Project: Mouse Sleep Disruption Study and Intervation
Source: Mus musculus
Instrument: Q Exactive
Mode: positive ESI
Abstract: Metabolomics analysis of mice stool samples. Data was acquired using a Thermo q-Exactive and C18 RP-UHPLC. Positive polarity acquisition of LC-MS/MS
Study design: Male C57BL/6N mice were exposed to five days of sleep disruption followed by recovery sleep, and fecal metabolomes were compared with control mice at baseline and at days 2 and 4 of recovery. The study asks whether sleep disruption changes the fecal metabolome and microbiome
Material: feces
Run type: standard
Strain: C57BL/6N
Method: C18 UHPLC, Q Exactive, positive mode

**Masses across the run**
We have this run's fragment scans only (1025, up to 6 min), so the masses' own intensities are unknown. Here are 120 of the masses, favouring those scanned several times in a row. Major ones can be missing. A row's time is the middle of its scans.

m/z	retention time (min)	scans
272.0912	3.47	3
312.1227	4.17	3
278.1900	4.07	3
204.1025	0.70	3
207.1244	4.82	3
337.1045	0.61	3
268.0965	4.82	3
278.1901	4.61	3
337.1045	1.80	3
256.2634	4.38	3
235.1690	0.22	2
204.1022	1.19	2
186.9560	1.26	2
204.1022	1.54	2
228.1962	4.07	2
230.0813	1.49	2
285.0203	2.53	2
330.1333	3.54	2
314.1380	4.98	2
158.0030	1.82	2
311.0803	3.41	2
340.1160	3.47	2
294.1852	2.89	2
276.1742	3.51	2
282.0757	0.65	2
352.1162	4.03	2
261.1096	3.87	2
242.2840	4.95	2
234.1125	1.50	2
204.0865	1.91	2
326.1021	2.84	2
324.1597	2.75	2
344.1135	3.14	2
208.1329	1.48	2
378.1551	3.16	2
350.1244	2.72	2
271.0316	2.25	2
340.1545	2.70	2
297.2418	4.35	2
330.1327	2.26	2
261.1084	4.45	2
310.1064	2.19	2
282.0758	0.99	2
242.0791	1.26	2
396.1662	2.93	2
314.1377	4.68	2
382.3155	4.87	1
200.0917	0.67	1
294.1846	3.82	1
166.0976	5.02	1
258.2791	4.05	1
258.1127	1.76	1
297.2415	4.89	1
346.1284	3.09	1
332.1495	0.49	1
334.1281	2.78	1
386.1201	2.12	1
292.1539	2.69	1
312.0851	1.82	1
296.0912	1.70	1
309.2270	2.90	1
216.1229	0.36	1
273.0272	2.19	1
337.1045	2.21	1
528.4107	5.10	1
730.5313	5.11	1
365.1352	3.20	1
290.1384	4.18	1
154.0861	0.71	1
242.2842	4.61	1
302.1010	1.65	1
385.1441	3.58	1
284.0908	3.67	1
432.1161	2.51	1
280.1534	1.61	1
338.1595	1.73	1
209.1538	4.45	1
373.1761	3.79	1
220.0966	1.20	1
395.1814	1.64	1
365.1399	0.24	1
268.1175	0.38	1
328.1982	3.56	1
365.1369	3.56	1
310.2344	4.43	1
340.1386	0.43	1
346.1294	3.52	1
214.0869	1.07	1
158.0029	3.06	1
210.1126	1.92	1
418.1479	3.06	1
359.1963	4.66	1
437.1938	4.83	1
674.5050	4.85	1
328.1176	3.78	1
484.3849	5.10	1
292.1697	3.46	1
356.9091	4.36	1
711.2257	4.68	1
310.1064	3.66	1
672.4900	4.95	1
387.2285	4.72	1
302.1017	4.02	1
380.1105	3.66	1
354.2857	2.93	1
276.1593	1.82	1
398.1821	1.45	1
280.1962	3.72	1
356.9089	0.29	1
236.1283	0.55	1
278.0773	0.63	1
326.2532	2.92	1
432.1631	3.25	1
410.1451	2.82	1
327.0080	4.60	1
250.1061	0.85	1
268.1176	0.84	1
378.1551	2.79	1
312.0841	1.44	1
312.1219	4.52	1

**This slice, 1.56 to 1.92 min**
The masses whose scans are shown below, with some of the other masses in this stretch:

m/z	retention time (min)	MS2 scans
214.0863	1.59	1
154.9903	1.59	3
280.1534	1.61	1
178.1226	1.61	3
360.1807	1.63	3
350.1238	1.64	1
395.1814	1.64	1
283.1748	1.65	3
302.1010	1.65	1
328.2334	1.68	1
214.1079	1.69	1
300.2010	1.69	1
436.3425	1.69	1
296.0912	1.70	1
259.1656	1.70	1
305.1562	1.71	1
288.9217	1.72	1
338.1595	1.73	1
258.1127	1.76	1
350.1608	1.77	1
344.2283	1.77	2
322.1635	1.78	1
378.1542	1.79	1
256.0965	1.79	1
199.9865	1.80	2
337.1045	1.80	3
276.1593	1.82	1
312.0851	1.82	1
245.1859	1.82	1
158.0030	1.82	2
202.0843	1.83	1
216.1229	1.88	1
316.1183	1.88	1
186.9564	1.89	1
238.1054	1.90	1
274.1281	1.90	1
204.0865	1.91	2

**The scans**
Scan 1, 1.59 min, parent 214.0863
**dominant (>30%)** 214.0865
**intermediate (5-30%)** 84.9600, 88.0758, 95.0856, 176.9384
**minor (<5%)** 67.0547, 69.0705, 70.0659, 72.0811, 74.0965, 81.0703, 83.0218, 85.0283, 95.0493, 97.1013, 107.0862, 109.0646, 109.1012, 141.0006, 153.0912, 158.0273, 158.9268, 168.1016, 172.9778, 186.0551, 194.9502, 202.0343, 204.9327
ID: Ion formula probably C13H12NO2+. Another ion of the same compound would help confirm this.

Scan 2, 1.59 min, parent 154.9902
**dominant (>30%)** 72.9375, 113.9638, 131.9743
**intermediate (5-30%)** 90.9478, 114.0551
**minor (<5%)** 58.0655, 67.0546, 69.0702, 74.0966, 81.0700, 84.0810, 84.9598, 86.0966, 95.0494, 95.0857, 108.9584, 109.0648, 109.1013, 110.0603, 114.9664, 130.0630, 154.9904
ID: Reads as inorganic or metal-containing ion.

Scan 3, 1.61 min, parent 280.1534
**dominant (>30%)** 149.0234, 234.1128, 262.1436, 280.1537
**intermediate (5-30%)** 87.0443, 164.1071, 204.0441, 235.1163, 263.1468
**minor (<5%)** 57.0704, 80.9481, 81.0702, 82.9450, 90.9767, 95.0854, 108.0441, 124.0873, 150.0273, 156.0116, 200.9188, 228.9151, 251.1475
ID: Composition C15H22NO4+; not identified further.
Peak assignments: 280.1537 C15H22NO4+ precursor; 262.1436 C15H20NO3+ (loss of H2O); 234.1128 C13H16NO3+ (loss of C2H6O); 164.1071 C10H14NO+; 149.0234 C8H5O3+; 108.0441 C6H6NO+; 87.0443 C4H7O2+; 57.0704 C4H9+

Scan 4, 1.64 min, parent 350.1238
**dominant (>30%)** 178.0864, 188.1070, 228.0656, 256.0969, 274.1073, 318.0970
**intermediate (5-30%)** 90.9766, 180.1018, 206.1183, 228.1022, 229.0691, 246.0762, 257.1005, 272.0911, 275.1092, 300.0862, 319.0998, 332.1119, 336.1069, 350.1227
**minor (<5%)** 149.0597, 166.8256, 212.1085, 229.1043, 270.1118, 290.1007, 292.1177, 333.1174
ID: C17H20NO7+; most likely C17H19NO7 as [M+H]+. No structure assigned.
Peak assignments: 350.1227 C17H20NO7+ precursor; 336.1069 C16H18NO7+ (loss of CH2); 332.1119 C17H18NO6+ (loss of H2O); 318.0970 C16H16NO6+ (loss of CH4O); 300.0862 C16H14NO5+; 274.1073 C15H16NO4+ (loss of C2H4O3); 272.0911 C15H14NO4+ (loss of C2H6O3); 270.1118 C16H16NO3+ (loss of CH4O4); 256.0969 C15H14NO3+ (loss of C2H6O4); 246.0762 C13H12NO4+; 228.1022 C14H14NO2+; 228.0656 C13H10NO3+; 206.1183 C12H16NO2+; 188.1070 C12H14NO+; 180.1018 C10H14NO2+; 178.0864 C10H12NO2+

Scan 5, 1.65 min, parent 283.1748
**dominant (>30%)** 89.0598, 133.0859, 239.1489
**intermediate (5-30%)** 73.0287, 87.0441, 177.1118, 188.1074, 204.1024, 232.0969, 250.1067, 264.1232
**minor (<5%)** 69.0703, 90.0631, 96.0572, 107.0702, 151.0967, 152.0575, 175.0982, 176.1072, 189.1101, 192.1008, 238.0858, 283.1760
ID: Composition C12H27O7+; not identified further. Likely class: Organooxygen compounds. Possibly formed in the source.
Peak assignments: 283.1760 C12H27O7+ precursor; 239.1489 C10H23O6+ (loss of C2H4O); 177.1118 C8H17O4+; 133.0859 C6H13O3+; 89.0598 C4H9O2+; 87.0441 C4H7O2+; 73.0287 C3H5O2+

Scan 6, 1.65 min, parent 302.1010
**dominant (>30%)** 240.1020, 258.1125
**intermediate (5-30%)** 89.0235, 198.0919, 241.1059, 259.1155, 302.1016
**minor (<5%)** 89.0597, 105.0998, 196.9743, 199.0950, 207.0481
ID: Mass differences fit CO2 to 258.1125. Small ions: 89.0235 C3H5O3+. Ranked ion formulas (unconfirmed): C16H16NO5+, score 0.34.

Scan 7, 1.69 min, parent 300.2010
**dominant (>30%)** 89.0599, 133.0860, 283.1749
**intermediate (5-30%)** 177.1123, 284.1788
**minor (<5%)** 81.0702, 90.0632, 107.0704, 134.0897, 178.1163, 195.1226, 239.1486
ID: Hexaethylene glycol, OCCOCCOCCOCCOCCOCCO; C12H26O7, [M+NH4]+. No standard was run. Likely class: Organooxygen compounds.
Peak assignments: 283.1749 C12H27O7+ (loss of NH3); 239.1486 C10H23O6+ (piece *OCCOCCOCCOCCOCCO); 133.0860 C6H13O3+ (piece *CCOCCOCCO); 89.0599 C4H9O2+ (piece *CCOCCO)
Structure candidates for C12H26O7 [M+NH4]+, most likely first: Hexaethylene glycol, OCCOCCOCCOCCOCCOCCO 0.94; something else 0.06

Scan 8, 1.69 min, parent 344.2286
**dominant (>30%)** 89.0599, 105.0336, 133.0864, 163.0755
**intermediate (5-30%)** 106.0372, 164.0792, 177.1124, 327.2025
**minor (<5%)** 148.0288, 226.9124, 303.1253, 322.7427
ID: [M+NH4]+ of C14H30O8, probably heptaethylene glycol, OCCOCCOCCOCCOCCOCCOCCO. Likely class: Organooxygen compounds.
Peak assignments: 327.2025 C14H31O8+ (loss of NH3); 177.1124 C8H17O4+ (piece *CCOCCOCCOCCO); 163.0755 C10H11O2+; 133.0864 C6H13O3+ (piece *CCOCCOCCO); 105.0336 C7H5O+; 89.0599 C4H9O2+ (piece *CCOCCO)
Structure candidates for C14H30O8 [M+NH4]+, most likely first: heptaethylene glycol, OCCOCCOCCOCCOCCOCCOCCO 0.89; something else 0.11

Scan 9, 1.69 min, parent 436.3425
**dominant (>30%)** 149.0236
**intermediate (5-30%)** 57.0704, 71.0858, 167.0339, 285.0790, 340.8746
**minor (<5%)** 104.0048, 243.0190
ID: C26H46NO4+; most likely C26H42O4 as [M+NH4]+. No structure assigned. Likely class: Benzene and substituted derivatives.
Peak assignments: 167.0339 C8H7O4+; 149.0236 C8H5O3+; 71.0858 C5H11+; 57.0704 C4H9+
Structure candidates for C26H42O4 [M+NH4]+, most likely first: Dinonyl phthalate, CCCCCCCCCOC(=O)c1ccccc1C(=O)OCCCCCCCCC 0.11; Octyl decyl phthalate, CCCCCCCCCCOC(=O)c1ccccc1C(=O)OCCCCCCCC 0.05; 1-O-heptyl 2-O-undecyl benzene-1,2-dicarboxylate, CCCCCCCCCCCOC(=O)c1ccccc1C(=O)OCCCCCCC 0.04; bis(2-ethylheptyl) benzene-1,2-dicarboxylate, CCCCCC(CC)COC(=O)c1ccccc1C(=O)OCC(CC)CCCCC 0.03; something else 0.77

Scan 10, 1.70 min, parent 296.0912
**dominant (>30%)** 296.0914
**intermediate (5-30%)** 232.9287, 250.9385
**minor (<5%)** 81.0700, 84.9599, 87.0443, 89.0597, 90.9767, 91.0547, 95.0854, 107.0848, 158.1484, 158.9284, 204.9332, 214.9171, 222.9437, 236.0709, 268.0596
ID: Reads as inorganic or metal-containing ion.

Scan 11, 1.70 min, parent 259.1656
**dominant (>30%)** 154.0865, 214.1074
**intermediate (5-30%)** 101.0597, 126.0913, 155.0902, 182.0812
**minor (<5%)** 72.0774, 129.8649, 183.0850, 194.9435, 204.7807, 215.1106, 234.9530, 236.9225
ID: Composition C12H23N2O4+; not identified further.
Peak assignments: 214.1074 C10H16NO4+ (loss of C2H7N); 182.0812 C9H12NO3+; 154.0865 C8H12NO2+; 126.0913 C7H12NO+; 101.0597 C5H9O2+

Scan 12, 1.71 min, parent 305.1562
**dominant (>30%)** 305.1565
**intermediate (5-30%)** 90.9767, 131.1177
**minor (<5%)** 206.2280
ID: Elutes with scan 7, and together they fit one molecule, C12H26O7, as [M+NH4]+ there and [M+Na]+ here. The ion is then C12H26NaO7+.

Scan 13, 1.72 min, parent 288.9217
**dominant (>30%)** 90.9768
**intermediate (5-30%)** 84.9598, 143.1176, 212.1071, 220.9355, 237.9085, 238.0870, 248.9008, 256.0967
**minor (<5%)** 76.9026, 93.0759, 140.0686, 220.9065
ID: Reads as inorganic or metal-containing ion.

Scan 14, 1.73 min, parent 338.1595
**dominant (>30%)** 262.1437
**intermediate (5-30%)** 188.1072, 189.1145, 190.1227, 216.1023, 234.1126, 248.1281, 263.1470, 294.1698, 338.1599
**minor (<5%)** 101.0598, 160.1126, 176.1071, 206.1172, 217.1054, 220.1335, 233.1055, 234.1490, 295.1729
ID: Ion formula probably C17H24NO6+.
Peak assignments: 338.1599 C17H24NO6+ precursor; 294.1698 C16H24NO4+ (loss of CO2); 262.1437 C15H20NO3+ (loss of C2H4O3); 248.1281 C14H18NO3+ (loss of C3H6O3); 234.1126 C13H16NO3+; 216.1023 C13H14NO2+; 190.1227 C12H16NO+; 188.1072 C12H14NO+; 101.0598 C5H9O2+

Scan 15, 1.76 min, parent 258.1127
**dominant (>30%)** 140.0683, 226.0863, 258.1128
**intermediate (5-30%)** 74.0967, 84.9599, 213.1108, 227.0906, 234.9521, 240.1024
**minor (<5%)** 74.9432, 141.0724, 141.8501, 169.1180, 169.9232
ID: Ion formula probably C15H16NO3+. Another ion of the same compound would help confirm this. Much of the strong signal is not assigned to this ion.

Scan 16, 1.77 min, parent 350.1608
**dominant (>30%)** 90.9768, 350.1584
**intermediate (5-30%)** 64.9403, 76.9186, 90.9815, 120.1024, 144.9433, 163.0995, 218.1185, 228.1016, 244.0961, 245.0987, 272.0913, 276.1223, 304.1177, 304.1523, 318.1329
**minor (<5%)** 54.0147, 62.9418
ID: C18H24NO6+; most likely C18H23NO6 as [M+H]+. No structure assigned.
Peak assignments: 350.1584 C18H24NO6+ precursor; 318.1329 C17H20NO5+ (loss of CH4O); 304.1177 C16H18NO5+ (loss of C2H6O); 276.1223 C15H18NO4+ (loss of C3H6O2); 272.0913 C15H14NO4+; 244.0961 C14H14NO3+; 228.1016 C14H14NO2+; 218.1185 C13H16NO2+; 163.0995 C10H13NO+•; 120.1024 C5H14NO2+
Structure candidates for C18H23NO6 [M+H]+, most likely first: CCOC(=O)C1(C#N)C(c2ccccc2)C(OC)(OC)C1(OC)OC 0.28; something else 0.72

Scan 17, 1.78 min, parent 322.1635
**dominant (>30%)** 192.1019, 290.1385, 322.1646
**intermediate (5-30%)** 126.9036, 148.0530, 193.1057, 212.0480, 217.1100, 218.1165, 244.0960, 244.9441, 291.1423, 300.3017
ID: Ion formula probably C17H24NO5+.
Peak assignments: 322.1646 C17H24NO5+ precursor; 290.1385 C16H20NO4+ (loss of CH4O); 244.0960 C14H14NO3+; 217.1100 C13H15NO2+•; 192.1019 C11H14NO2+

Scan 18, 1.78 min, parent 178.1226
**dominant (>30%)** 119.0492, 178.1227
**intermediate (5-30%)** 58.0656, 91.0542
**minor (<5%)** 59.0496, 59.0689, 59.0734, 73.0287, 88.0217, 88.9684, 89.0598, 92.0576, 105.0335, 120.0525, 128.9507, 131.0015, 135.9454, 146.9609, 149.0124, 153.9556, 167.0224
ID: [M]+ of C11H16NO, probably trimethyl(phenacyl)azanium, C[N+](C)(C)CC(=O)c1ccccc1.
Peak assignments: 178.1227 C11H16NO+ precursor; 119.0492 C8H7O+ (piece *CC(=O)c1ccccc1); 91.0542 C7H7+ (loss of C4H9NO); 58.0656 C3H8N+ dimethyliminium
Structure candidates for C11H16NO [M]+, most likely first: trimethyl(phenacyl)azanium, C[N+](C)(C)CC(=O)c1ccccc1 0.76; something else 0.24

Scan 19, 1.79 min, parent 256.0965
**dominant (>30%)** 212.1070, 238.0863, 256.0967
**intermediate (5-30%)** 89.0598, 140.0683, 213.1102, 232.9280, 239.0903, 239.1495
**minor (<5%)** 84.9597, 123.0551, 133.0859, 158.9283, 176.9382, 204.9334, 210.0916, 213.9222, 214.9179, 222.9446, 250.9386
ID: C15H14NO3+; most likely C15H13NO3 as [M+H]+. No structure assigned.
Peak assignments: 256.0967 C15H14NO3+ precursor; 238.0863 C15H12NO2+ (loss of H2O); 212.1070 C14H14NO+ (loss of CO2)

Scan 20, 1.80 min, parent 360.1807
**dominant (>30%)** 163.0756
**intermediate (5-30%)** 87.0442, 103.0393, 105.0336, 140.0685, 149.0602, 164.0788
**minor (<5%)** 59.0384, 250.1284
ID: [M+NH4]+ of C20H22O5; best candidate, uncertain: Di(propylene glycol) dibenzoate, CC(COCC(C)OC(=O)c1ccccc1)OC(=O)c1ccccc1. Likely class: Benzene and substituted derivatives.
Peak assignments: 163.0756 C10H11O2+; 149.0602 C9H9O2+; 105.0336 C7H5O+; 103.0393 C4H7O3+; 87.0442 C4H7O2+
Structure candidates for C20H22O5 [M+NH4]+, most likely first: Di(propylene glycol) dibenzoate, CC(COCC(C)OC(=O)c1ccccc1)OC(=O)c1ccccc1 0.60; 2-(2-benzoyloxypropoxy)propyl benzoate, CC(COC(=O)c1ccccc1)OCC(C)OC(=O)c1ccccc1 0.14; 2-(1-benzoyloxypropan-2-yloxy)propyl benzoate, CC(COC(=O)c1ccccc1)OC(C)COC(=O)c1ccccc1 0.06; 3-(3-benzoyloxypropoxy)propyl benzoate, O=C(OCCCOCCCOC(=O)c1ccccc1)c1ccccc1 0.04; something else 0.16

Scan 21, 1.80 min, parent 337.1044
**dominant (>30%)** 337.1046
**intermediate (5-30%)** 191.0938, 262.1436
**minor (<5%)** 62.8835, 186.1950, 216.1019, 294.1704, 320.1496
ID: Composition C18H18NaO5+; not identified further. Another ion of the same compound would help confirm this.

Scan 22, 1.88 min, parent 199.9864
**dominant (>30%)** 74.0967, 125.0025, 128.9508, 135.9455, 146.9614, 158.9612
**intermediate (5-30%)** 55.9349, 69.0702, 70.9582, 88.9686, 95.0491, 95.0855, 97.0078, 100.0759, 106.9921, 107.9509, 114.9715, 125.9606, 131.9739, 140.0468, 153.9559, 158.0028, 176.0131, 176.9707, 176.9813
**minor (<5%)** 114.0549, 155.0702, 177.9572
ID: Likely iron adduct ion: FeC5H8N2O3+.

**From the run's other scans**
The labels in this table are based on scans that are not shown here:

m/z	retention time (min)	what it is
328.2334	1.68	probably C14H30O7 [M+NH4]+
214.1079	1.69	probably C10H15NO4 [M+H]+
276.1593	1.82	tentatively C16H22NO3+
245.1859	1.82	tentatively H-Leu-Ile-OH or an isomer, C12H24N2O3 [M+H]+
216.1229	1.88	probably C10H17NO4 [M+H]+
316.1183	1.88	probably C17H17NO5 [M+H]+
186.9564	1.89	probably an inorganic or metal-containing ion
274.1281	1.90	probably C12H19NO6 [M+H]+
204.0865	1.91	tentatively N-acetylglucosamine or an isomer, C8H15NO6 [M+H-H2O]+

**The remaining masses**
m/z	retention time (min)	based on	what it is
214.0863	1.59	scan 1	tentatively C13H12NO2+
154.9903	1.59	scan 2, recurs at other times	probably an inorganic or metal-containing ion (perhaps background, or a peak's tail)
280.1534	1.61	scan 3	C15H22NO4+
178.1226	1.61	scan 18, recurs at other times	likely trimethyl(phenacyl)azanium, C11H16NO [M]+ (perhaps background, or a peak's tail)
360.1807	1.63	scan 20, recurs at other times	tentatively Di(propylene glycol) dibenzoate, C20H22O5 [M+NH4]+, usually a lab contaminant (perhaps background, or a peak's tail)
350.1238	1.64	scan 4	probably C17H19NO7 [M+H]+
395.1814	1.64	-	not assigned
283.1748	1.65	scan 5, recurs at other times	C12H27O7+ (perhaps background, or a peak's tail)
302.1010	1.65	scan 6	not assigned
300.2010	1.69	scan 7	Hexaethylene glycol, C12H26O7 [M+NH4]+, usually a lab contaminant
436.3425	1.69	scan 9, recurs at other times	probably C26H42O4 [M+NH4]+ (perhaps background, or a peak's tail)
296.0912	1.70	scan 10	probably an inorganic or metal-containing ion
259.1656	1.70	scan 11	C12H23N2O4+
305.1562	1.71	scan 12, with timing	probably [M+Na]+ of the molecule that gives 300.2010 (Hexaethylene glycol), usually a lab contaminant
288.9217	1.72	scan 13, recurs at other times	probably an inorganic or metal-containing ion (perhaps background, or a peak's tail)
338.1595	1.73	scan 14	tentatively C17H24NO6+
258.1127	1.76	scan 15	tentatively C15H16NO3+ (the spectrum may be mixed)
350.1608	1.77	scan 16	probably C18H23NO6 [M+H]+
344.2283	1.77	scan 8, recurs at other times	likely heptaethylene glycol, C14H30O8 [M+NH4]+, usually a lab contaminant (perhaps background, or a peak's tail)
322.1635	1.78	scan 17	tentatively C17H24NO5+
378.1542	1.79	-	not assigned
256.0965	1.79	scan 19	probably C15H13NO3 [M+H]+
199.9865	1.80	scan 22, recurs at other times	probably an iron adduct ion (perhaps background, or a peak's tail)
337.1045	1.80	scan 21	probably C18H18NaO5+
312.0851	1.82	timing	probably [M+K]+ of the molecule that gives 274.1281 (C12H19NO6)
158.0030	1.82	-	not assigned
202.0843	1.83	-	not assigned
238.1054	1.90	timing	probably [M+Na]+ of the molecule that gives 216.1229 (C10H17NO4)

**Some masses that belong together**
- At 1.69 min, 2 masses probably come from one molecule, Hexaethylene glycol (C12H26O7), usually a lab contaminant: 300.2010 [M+NH4]+ and 305.1562 [M+Na]+.
- At 1.88 min, 2 masses probably come from one molecule, C10H17NO4: 216.1229 [M+H]+ and 238.1054 [M+Na]+.
- At 1.90 min, 2 masses probably come from one molecule, C12H19NO6: 274.1281 [M+H]+ and 312.0851 [M+K]+.